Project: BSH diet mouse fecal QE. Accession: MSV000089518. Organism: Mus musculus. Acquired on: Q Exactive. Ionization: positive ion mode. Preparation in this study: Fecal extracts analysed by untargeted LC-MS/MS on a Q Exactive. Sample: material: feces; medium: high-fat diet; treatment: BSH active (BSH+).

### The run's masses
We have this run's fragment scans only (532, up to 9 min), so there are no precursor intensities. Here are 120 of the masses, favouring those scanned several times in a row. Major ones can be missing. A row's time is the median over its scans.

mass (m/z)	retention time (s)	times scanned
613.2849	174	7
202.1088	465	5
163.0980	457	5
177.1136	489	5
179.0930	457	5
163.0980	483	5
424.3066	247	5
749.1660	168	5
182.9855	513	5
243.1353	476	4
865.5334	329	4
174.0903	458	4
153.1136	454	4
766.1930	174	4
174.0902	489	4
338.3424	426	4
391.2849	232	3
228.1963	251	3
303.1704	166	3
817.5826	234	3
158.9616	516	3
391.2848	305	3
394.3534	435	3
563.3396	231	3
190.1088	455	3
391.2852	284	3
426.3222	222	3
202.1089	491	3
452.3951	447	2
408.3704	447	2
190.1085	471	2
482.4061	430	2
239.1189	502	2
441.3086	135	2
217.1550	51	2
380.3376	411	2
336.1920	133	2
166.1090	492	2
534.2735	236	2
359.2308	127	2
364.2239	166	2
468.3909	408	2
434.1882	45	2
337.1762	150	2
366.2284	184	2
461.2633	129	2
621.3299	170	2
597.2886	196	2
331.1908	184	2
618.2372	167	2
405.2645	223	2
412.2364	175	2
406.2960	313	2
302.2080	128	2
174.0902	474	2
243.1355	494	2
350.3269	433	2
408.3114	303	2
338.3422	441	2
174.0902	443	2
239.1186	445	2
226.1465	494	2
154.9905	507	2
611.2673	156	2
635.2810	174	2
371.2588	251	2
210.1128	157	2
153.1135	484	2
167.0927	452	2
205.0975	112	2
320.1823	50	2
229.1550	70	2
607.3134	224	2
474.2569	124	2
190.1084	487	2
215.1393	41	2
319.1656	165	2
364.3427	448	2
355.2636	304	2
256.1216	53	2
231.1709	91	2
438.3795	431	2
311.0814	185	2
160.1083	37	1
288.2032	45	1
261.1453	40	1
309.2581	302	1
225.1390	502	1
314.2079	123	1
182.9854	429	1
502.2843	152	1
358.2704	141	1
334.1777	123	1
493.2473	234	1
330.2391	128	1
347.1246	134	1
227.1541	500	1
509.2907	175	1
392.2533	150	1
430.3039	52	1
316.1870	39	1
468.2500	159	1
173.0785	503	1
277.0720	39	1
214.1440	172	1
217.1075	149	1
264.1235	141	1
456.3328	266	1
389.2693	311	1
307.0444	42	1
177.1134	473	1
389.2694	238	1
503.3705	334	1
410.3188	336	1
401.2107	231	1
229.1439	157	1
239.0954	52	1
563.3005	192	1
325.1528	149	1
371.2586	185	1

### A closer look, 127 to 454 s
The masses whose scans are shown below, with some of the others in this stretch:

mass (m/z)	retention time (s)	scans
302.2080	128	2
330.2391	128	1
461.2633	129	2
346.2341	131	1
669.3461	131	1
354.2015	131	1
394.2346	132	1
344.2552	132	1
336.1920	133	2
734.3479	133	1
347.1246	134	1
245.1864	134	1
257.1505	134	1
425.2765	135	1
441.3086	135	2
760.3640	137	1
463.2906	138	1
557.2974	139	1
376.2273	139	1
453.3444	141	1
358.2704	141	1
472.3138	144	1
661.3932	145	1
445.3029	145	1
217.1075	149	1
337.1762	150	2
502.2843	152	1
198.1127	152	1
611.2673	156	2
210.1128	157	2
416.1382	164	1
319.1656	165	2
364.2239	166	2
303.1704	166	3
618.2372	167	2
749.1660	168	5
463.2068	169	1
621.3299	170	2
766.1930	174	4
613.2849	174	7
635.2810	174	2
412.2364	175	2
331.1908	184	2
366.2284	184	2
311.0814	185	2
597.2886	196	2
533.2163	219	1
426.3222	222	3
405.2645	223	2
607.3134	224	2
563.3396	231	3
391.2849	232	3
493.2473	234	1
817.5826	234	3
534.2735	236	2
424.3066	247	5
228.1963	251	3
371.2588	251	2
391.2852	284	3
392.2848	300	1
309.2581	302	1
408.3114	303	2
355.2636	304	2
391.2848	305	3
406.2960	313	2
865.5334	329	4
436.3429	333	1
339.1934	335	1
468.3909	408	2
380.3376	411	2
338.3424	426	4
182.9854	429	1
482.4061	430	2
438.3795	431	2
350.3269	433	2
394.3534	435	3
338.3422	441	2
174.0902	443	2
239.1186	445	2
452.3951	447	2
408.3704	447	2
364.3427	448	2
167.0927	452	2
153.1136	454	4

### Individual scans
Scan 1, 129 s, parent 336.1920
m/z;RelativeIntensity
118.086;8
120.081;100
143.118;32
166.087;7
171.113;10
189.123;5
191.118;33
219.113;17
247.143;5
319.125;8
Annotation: [M+H]+ of C17H25N3O4; a weak lead is Ala-Phe-Val, CC(N)C(=O)NC(Cc1ccccc1)C(=O)NC(C(=O)O)C(C)C or something close to it. Estimated probability 0.52.
Peak formulas, by exact mass:
118.086 = C5H12NO2+
120.081 = C8H10N+
143.118 = C7H15N2O+
166.087 = C9H12NO2+
171.113 = C8H15N2O2+
189.123 = C8H17N2O3+
191.118 = C11H15N2O+
219.113 = C12H15N2O2+

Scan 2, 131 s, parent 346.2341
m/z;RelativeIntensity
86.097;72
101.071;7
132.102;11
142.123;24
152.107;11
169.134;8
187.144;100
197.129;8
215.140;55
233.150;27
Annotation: C16H32N3O5+; most likely C16H31N3O5 as [M+H]+. No structure assigned. Estimated probability 0.97. Likely class: Polypeptides.
Structure candidates for C16H31N3O5 [M+H]+, most likely first:
0.13 Thr-Ile-Ile, CCC(C)C(NC(=O)C(NC(=O)C(N)C(C)O)C(C)CC)C(=O)O
0.07 Thr-Ile-Leu, CCC(C)C(NC(=O)C(N)C(C)O)C(=O)NC(CC(C)C)C(=O)O
0.05 Thr-Leu-Ile, CCC(C)C(NC(=O)C(CC(C)C)NC(=O)C(N)C(C)O)C(=O)O
0.75 not listed
Peak formulas, by exact mass:
86.097 = C5H12N+
101.071 = C4H9N2O+
132.102 = C6H14NO2+
142.123 = C8H16NO+
152.107 = C9H14NO+
169.134 = C9H17N2O+
187.144 = C9H19N2O2+
197.129 = C10H17N2O2+
215.140 = C10H19N2O3+
233.150 = C10H21N2O4+

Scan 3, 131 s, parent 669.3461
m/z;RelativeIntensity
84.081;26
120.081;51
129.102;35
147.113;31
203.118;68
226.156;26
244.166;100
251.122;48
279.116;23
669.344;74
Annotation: Low-mass fragments fit 147.113 C6H15N2O2+, 129.102 C6H13N2O+, 120.081 C8H10N+, 84.081 C5H10N+. Often a marker: 120.081 (phenylalanine immonium), 84.081 (lysine or pipecolate immonium); isomers are possible. No formula scored well. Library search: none.

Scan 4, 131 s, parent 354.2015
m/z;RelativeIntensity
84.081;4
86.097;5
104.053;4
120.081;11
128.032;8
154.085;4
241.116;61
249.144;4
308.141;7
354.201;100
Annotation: Low-mass fragments fit 120.081 C8H10N+, 86.097 C5H12N+, 84.081 C5H10N+. Often a marker: 120.081 (phenylalanine immonium); isomers are possible. No formula scored well. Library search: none.

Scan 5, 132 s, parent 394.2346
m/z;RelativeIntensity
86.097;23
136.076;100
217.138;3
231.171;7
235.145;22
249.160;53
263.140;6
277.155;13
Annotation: [M+H]+ of C20H31N3O5; a weak lead is Tyr-Leu-Val, CC(C)CC(NC(=O)C(N)Cc1ccc(O)cc1)C(=O)NC(C(=O)O)C(C)C or something close to it. Estimated probability 0.53.
Structure candidates for C20H31N3O5 [M+H]+, most likely first:
0.35 Tyr-Leu-Val, CC(C)CC(NC(=O)C(N)Cc1ccc(O)cc1)C(=O)NC(C(=O)O)C(C)C
0.05 Tyr-Ile-Val, CCC(C)C(NC(=O)C(N)Cc1ccc(O)cc1)C(=O)NC(C(=O)O)C(C)C
0.04 Tyr-Val-Leu, CC(C)CC(NC(=O)C(NC(=O)C(N)Cc1ccc(O)cc1)C(C)C)C(=O)O
0.56 not listed
Peak formulas, by exact mass:
86.097 = C5H12N+
136.076 = C8H10NO+
231.171 = C11H23N2O3+
235.145 = C13H19N2O2+
249.160 = C14H21N2O2+
263.140 = C14H19N2O3+
277.155 = C15H21N2O3+

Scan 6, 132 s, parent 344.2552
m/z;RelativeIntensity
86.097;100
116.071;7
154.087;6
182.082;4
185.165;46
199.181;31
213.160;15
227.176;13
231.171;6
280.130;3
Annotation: [M+H]+ of C17H33N3O4; a weak lead is Val-Leu-Ile, CCC(C)C(NC(=O)C(CC(C)C)NC(=O)C(N)C(C)C)C(=O)O or something close to it. Estimated probability 0.51. Likely class: Polypeptides.
Peak formulas, by exact mass:
86.097 = C5H12N+
116.071 = C5H10NO2+
154.087 = C8H12NO2+
182.082 = C9H12NO3+
185.165 = C10H21N2O+
199.181 = C11H23N2O+
213.160 = C11H21N2O2+
227.176 = C12H23N2O2+
231.171 = C11H23N2O3+

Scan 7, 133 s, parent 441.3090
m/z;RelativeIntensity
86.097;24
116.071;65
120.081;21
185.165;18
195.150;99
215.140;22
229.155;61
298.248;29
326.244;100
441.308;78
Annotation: C22H41N4O5+; most likely C22H40N4O5 as [M+H]+. No structure assigned. Estimated probability 0.74.
Peak formulas, by exact mass:
86.097 = C5H12N+
116.071 = C5H10NO2+
120.081 = C8H10N+
185.165 = C10H21N2O+
195.150 = C11H19N2O+
215.140 = C10H19N2O3+
229.155 = C11H21N2O3+
298.248 = C16H32N3O2+
326.244 = C17H32N3O3+
441.308 = precursor

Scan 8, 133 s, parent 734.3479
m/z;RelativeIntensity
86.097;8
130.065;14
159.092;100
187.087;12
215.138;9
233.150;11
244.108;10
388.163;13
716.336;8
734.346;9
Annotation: C32H48N9O11+; most likely C32H47N9O11 as [M+H]+. No structure assigned. Estimated probability 0.98.
Peak formulas, by exact mass:
86.097 = C5H12N+
130.065 = C9H8N+
159.092 = C10H11N2+
187.087 = C11H11N2O+
244.108 = C13H14N3O2+
716.336 = C32H46N9O10+
734.346 = precursor

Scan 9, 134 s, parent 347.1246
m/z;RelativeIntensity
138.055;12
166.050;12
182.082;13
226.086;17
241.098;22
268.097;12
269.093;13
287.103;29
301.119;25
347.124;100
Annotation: C17H19N2O6+; most likely C17H18N2O6 as [M+H]+. No structure assigned. Estimated probability 0.81.
Peak formulas, by exact mass:
138.055 = C7H8NO2+
166.050 = C8H8NO3+
182.082 = C9H12NO3+
226.086 = C14H12NO2+
241.098 = C14H13N2O2+
268.097 = C16H14NO3+
269.093 = C15H13N2O3+
287.103 = C15H15N2O4+
301.119 = C16H17N2O4+
347.124 = precursor

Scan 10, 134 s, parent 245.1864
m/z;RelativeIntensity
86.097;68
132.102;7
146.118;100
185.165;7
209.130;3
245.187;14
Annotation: C12H25N2O3+; most likely C12H24N2O3 as [M+H]+. No structure assigned. Estimated probability 0.99.
Structure candidates for C12H24N2O3 [M+H]+, most likely first:
0.12 COC(=O)C(CC(C)C)NC(=O)C(N)C(C)C
0.88 not listed
Peak formulas, by exact mass:
86.097 = C5H12N+
132.102 = C6H14NO2+
146.118 = C7H16NO2+
185.165 = C10H21N2O+
245.187 = precursor

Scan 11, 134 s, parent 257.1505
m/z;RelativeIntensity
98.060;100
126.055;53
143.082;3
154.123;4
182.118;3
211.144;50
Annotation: C12H21N2O4+; most likely C12H20N2O4 as [M+H]+. No structure assigned. Estimated probability 0.91.
Structure candidates for C12H20N2O4 [M+H]+, most likely first:
0.16 CCC(C)C(NC(=O)CN1CCCC1=O)C(=O)O
0.12 CCC(C)C(NC(=O)C1CCCN1C=O)C(=O)O (in silico)
0.72 not listed
Peak formulas, by exact mass:
98.060 = C5H8NO+
126.055 = C6H8NO2+
154.123 = C9H16NO+
211.144 = C11H19N2O2+

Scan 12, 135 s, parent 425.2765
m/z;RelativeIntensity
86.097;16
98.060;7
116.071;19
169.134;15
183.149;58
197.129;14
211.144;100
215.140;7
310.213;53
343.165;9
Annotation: C21H37N4O5+; most likely C21H36N4O5 as [M+H]+. No structure assigned. Estimated probability 0.98.
Structure candidates for C21H36N4O5 [M+H]+, most likely first:
0.07 CC(C)CC(N)C(=O)N1CCCC1C(=O)NC(C(=O)N1CCCC1C(=O)O)C(C)C (in silico)
0.05 CCC(C)C(N)C(=O)N1CCCC1C(=O)NC(C(=O)N1CCCC1C(=O)O)C(C)C (in silico)
0.88 not listed
Peak formulas, by exact mass:
86.097 = C5H12N+
98.060 = C5H8NO+
116.071 = C5H10NO2+
169.134 = C9H17N2O+
183.149 = C10H19N2O+
197.129 = C10H17N2O2+
211.144 = C11H19N2O2+
215.140 = C10H19N2O3+
310.213 = C16H28N3O3+

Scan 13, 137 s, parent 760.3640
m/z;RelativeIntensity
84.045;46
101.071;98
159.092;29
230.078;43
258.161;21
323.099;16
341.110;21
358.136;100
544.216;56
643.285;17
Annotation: C34H50N9O11+; most likely C34H49N9O11 as [M+H]+. No structure assigned. Estimated probability 0.95.
Structure candidates for C34H49N9O11 [M+H]+, most likely first:
0.20 CC(C)C(NC(=O)C(NC(=O)C(Cc1c[nH]c2ccccc12)NC(=O)C(CCC(N)=O)NC(=O)C(CC(=O)O)NC(=O)C(N)CC(N)=O)C(C)C)C(=O)O (in silico)
0.80 not listed
Peak formulas, by exact mass:
84.045 = C4H6NO+
101.071 = C4H9N2O+
159.092 = C10H11N2+
230.078 = C8H12N3O5+
258.161 = C15H20N3O+
544.216 = C24H30N7O8+

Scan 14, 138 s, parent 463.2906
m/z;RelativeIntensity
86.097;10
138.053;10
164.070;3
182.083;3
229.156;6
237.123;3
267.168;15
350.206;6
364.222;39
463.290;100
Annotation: Elutes with scan 7, and together they fit one molecule, C22H40N4O5, as [M+H]+ there and [M+Na]+ here. The ion is then C22H40N4NaO5+.
Peak formulas, by exact mass:
86.097 = C5H12N+
138.053 = C5H9NNaO2+
164.070 = C9H10NO2+
229.156 = C11H21N2O3+
267.168 = C12H24N2NaO3+
350.206 = C16H29N3NaO4+
364.222 = C17H31N3NaO4+
463.290 = precursor

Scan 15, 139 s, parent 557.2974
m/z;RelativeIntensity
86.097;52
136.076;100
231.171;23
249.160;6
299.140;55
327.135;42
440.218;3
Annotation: C29H41N4O7+; most likely C29H40N4O7 as [M+H]+. No structure assigned. Estimated probability 1.00.
Structure candidates for C29H40N4O7 [M+H]+, most likely first:
0.17 CC(C)CC(NC(=O)C(Cc1ccc(O)cc1)NC(=O)C(N)Cc1ccc(O)cc1)C(=O)NC(C(=O)O)C(C)C (in silico)
0.05 CCC(C)C(NC(=O)C(Cc1ccc(O)cc1)NC(=O)C(N)Cc1ccc(O)cc1)C(=O)NC(C(=O)O)C(C)C (in silico)
0.78 not listed
Peak formulas, by exact mass:
86.097 = C5H12N+
136.076 = C8H10NO+
231.171 = C11H23N2O3+
249.160 = C14H21N2O2+
299.140 = C17H19N2O3+
327.135 = C18H19N2O4+

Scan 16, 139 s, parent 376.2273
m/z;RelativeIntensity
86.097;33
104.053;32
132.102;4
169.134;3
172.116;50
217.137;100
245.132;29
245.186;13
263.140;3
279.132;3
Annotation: C17H34N3O4S+; most likely C17H33N3O4S as [M+H]+. No structure assigned. Estimated probability 0.99. Likely class: Carboxylic acids and derivatives.
Peak formulas, by exact mass:
86.097 = C5H12N+
104.053 = C4H10NS+
132.102 = C6H14NO2+
172.116 = C9H18NS+
217.137 = C10H21N2OS+
245.132 = C11H21N2O2S+
245.186 = C12H25N2O3+

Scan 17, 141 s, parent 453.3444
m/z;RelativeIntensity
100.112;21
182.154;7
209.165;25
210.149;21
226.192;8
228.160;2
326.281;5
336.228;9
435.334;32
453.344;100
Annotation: Ion formula C24H45N4O4+; adduct and structure open. Estimated probability 1.00.
Peak formulas, by exact mass:
100.112 = C6H14N+
182.154 = C11H20NO+
209.165 = C12H21N2O+
210.149 = C12H20NO2+
226.192 = C12H24N3O+
228.160 = C12H22NO3+
326.281 = C18H36N3O2+
336.228 = C18H30N3O3+
435.334 = C24H43N4O3+
453.344 = precursor

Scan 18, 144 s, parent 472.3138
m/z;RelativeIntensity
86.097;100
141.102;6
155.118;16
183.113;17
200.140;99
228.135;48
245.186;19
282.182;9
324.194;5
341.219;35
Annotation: C22H42N5O6+; most likely C22H41N5O6 as [M+H]+. No structure assigned. Estimated probability 0.98.
Peak formulas, by exact mass:
86.097 = C5H12N+
141.102 = C7H13N2O+
155.118 = C8H15N2O+
183.113 = C9H15N2O2+
200.140 = C9H18N3O2+
228.135 = C10H18N3O3+
245.186 = C12H25N2O3+
282.182 = C14H24N3O3+
341.219 = C16H29N4O4+

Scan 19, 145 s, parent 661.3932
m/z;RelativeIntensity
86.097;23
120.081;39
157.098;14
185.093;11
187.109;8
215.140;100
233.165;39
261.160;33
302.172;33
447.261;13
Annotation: C33H53N6O8+; most likely C33H52N6O8 as [M+H]+. No structure assigned. Estimated probability 0.97.
Structure candidates for C33H52N6O8 [M+H]+, most likely first:
0.09 CC(C)CC(NC(=O)C(N)Cc1ccccc1)C(=O)NC(C(=O)NC(CO)C(=O)N1CCCC1C(=O)NC(C(=O)O)C(C)C)C(C)C (in silico)
0.05 CCC(C)C(NC(=O)C(N)Cc1ccccc1)C(=O)NC(C(=O)NC(CO)C(=O)N1CCCC1C(=O)NC(C(=O)O)C(C)C)C(C)C (in silico)
0.86 not listed
Peak formulas, by exact mass:
86.097 = C5H12N+
120.081 = C8H10N+
157.098 = C7H13N2O2+
185.093 = C8H13N2O3+
187.109 = C8H15N2O3+
215.140 = C10H19N2O3+
233.165 = C14H21N2O+
261.160 = C15H21N2O2+
302.172 = C13H24N3O5+
447.261 = C23H35N4O5+

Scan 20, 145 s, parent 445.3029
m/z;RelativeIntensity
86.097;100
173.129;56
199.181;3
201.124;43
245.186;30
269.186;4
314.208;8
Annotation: C21H41N4O6+; most likely C21H40N4O6 as [M+H]+. No structure assigned. Estimated probability 0.99.
Peak formulas, by exact mass:
86.097 = C5H12N+
173.129 = C8H17N2O2+
201.124 = C9H17N2O3+
245.186 = C12H25N2O3+
269.186 = C14H25N2O3+
314.208 = C15H28N3O4+

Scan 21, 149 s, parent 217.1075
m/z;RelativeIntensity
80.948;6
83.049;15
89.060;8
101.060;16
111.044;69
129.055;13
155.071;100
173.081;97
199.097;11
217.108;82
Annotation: Ion formula C10H17O5+; adduct and structure open. Estimated probability 0.99.
Peak formulas, by exact mass:
83.049 = C5H7O+
89.060 = C4H9O2+
101.060 = C5H9O2+
111.044 = C6H7O2+
129.055 = C6H9O3+
155.071 = C8H11O3+
173.081 = C8H13O4+
199.097 = C10H15O4+
217.108 = precursor

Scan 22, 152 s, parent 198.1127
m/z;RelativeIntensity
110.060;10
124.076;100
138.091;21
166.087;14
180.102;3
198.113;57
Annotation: C10H16NO3+; most likely C10H15NO3 as [M+H]+. No structure assigned. Estimated probability 0.73.
Peak formulas, by exact mass:
110.060 = C6H8NO+
124.076 = C7H10NO+
138.091 = C8H12NO+
166.087 = C9H12NO2+
198.113 = precursor

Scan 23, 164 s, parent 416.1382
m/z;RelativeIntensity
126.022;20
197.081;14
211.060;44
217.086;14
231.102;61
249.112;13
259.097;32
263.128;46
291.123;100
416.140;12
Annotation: C18H26NO8S+; most likely C18H25NO8S as [M+H]+. No structure assigned. Estimated probability 0.74.
Structure candidates for C18H25NO8S [M+H]+, most likely first:
0.21 COC1=C(OC)C(=O)C(CC=C(C)CCC(=O)NCCS(=O)(=O)O)=C(C)C1=O (in silico)
0.79 not listed
Peak formulas, by exact mass:
126.022 = C2H8NO3S+
197.081 = C10H13O4+
211.060 = C10H11O5+
217.086 = C13H13O3+
231.102 = C14H15O3+
249.112 = C14H17O4+
259.097 = C15H15O4+
263.128 = C15H19O4+
291.123 = C16H19O5+
416.140 = precursor

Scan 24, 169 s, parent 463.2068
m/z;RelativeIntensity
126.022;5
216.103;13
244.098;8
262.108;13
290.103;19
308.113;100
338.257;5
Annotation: Ion formula probably C23H31N2O8+. Estimated probability 0.70.
Peak formulas, by exact mass:
216.103 = C13H14NO2+
244.098 = C14H14NO3+
262.108 = C14H16NO4+
290.103 = C15H16NO5+
308.113 = C15H18NO6+

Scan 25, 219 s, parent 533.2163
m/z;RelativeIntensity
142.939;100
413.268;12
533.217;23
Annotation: Ion formula probably C26H42ClO5S2+. Estimated probability 0.66.
Peak formulas, by exact mass:
142.939 = C2H4ClOS2+
533.217 = precursor

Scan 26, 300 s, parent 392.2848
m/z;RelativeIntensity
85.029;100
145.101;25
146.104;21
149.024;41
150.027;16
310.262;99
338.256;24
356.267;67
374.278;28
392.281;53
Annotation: Low-mass fragments fit 145.101 C11H13+, 85.029 C4H5O2+. No formula scored well. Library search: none.

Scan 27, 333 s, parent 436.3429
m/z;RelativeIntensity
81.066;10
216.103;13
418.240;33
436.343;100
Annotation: Ion formula probably C26H46NO4+.

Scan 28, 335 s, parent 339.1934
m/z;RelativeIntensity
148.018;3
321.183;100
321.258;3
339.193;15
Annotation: Tentatively CC(C)(O)c1ccc2c(c1)CCC1C(C)(C(=O)O)CCCC21C (C20H28O3, [M+Na]+). Estimated probability 0.55.
Structure candidates for C20H28O3 [M+Na]+, most likely first:
0.55 CC(C)(O)c1ccc2c(c1)CCC1C(C)(C(=O)O)CCCC21C
0.45 not listed
Peak formulas, by exact mass:
321.183 = C20H26NaO2+
339.193 = precursor

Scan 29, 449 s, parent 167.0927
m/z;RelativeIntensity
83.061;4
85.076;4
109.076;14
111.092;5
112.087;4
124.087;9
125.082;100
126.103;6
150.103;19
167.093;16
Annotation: C7H11N4O+; most likely C7H10N4O as [M+H]+. No structure assigned. Estimated probability 0.90.
Structure candidates for C7H10N4O [M+H]+, most likely first:
0.09 CC(=O)Nc1nc(C)nc(C)n1 (in silico)
0.05 CC(=O)Nc1nnc(C)c(C)n1 (in silico)
0.04 N-(4-amino-2-methylpyrimidin-5-yl)acetamide, CC(=O)Nc1cnc(C)nc1N
0.82 not listed
Peak formulas, by exact mass:
85.076 = C4H9N2+
109.076 = C6H9N2+
111.092 = C6H11N2+
124.087 = C6H10N3+
125.082 = C5H9N4+
167.093 = precursor

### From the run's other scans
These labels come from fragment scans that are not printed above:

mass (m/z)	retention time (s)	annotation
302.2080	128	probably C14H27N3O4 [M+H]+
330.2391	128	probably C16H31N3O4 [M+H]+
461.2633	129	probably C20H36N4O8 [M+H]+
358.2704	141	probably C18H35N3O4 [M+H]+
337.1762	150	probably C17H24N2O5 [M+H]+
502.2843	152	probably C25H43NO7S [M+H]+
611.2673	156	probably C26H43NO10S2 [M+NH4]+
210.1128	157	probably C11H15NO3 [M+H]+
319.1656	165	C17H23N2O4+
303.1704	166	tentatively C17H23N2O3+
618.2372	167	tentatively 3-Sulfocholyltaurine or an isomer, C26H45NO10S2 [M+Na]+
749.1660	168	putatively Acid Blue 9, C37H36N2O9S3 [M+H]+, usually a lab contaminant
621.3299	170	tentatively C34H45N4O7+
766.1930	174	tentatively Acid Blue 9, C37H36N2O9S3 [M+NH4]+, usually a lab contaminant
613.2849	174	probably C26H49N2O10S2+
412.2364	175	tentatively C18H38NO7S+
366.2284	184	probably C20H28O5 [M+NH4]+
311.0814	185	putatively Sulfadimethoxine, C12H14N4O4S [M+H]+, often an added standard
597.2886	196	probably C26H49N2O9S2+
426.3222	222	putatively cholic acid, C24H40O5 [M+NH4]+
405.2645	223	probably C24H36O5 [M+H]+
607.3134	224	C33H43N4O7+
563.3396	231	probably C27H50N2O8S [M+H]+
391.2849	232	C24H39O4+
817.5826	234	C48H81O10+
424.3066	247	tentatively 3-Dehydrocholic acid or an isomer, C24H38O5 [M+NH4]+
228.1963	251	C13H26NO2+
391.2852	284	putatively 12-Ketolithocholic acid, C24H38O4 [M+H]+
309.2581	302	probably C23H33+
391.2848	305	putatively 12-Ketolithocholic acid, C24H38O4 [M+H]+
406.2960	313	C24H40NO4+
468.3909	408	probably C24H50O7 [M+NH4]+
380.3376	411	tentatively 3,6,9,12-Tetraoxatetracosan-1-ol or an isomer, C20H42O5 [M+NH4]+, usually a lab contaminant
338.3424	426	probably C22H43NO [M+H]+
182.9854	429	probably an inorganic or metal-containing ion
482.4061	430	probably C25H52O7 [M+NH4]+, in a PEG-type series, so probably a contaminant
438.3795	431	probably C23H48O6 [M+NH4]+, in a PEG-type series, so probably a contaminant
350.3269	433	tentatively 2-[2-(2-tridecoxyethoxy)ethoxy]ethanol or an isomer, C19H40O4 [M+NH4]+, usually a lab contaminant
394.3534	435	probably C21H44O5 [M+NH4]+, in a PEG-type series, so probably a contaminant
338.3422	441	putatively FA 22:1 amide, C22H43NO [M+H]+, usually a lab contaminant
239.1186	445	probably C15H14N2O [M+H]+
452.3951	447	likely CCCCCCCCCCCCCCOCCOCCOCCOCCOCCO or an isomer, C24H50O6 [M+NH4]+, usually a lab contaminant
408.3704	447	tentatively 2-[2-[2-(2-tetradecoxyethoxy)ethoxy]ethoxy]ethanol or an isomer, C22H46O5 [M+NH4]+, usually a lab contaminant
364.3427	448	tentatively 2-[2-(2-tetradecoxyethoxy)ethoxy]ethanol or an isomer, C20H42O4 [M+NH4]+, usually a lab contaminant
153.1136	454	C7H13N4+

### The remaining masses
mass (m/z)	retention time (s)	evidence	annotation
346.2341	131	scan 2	probably C16H31N3O5 [M+H]+
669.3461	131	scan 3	unlabelled
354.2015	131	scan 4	unlabelled
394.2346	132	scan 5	tentatively Tyr-Leu-Val or an isomer, C20H31N3O5 [M+H]+
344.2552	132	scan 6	tentatively Val-Leu-Ile or an isomer, C17H33N3O4 [M+H]+
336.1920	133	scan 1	tentatively Ala-Phe-Val or an isomer, C17H25N3O4 [M+H]+
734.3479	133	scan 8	probably C32H47N9O11 [M+H]+
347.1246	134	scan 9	probably C17H18N2O6 [M+H]+
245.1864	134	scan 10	probably C12H24N2O3 [M+H]+
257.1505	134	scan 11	probably C12H20N2O4 [M+H]+
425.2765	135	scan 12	probably C21H36N4O5 [M+H]+
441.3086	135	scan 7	probably C22H40N4O5 [M+H]+
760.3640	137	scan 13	probably C34H49N9O11 [M+H]+
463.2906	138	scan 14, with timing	probably [M+Na]+ of the molecule that gives 441.3086 (C22H40N4O5)
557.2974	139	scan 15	probably C29H40N4O7 [M+H]+
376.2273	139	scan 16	probably C17H33N3O4S [M+H]+
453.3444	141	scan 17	C24H45N4O4+
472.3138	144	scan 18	probably C22H41N5O6 [M+H]+
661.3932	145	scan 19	probably C33H52N6O8 [M+H]+
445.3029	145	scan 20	probably C21H40N4O6 [M+H]+
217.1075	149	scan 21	C10H17O5+
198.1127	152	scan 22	probably C10H15NO3 [M+H]+
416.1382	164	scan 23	probably C18H25NO8S [M+H]+
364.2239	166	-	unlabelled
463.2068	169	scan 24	tentatively C23H31N2O8+
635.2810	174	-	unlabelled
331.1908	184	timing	probably [M+H-H2O]+ of the molecule that gives 366.2284 (C20H28O5)
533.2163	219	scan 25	tentatively C26H42ClO5S2+
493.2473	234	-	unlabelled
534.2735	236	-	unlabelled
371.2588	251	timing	probably [M+H-2H2O]+ of the molecule that gives 424.3066 (tentatively 3-Dehydrocholic acid or an isomer)
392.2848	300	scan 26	unlabelled
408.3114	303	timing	probably [M+NH4]+ of the molecule that gives 391.2848 (putatively 12-Ketolithocholic acid)
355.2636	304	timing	probably [M+H-2H2O]+ of the molecule that gives 391.2848 (putatively 12-Ketolithocholic acid)
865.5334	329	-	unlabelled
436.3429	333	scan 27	tentatively C26H46NO4+
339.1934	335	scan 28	tentatively CC(C)(O)c1ccc2c(c1)CCC1C(C)(C(=O)O)CCCC21C, C20H28O3 [M+Na]+
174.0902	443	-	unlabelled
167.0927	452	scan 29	probably C7H10N4O [M+H]+

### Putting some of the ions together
- At 135 s, 2 masses probably come from one molecule, C22H40N4O5: 441.3086 [M+H]+ and 463.2906 [M+Na]+.
- At 184 s, 2 masses probably come from one molecule, C20H28O5: 366.2284 [M+NH4]+ and 331.1908 [M+H-H2O]+.
- At 247 s, 2 masses probably come from one molecule, tentatively 3-Dehydrocholic acid or an isomer (C24H38O5): 424.3066 [M+NH4]+ and 371.2588 [M+H-2H2O]+.
- At 305 s, 3 masses probably come from one molecule, putatively 12-Ketolithocholic acid (C24H38O4): 391.2848 [M+H]+, 408.3114 [M+NH4]+ and 355.2636 [M+H-2H2O]+.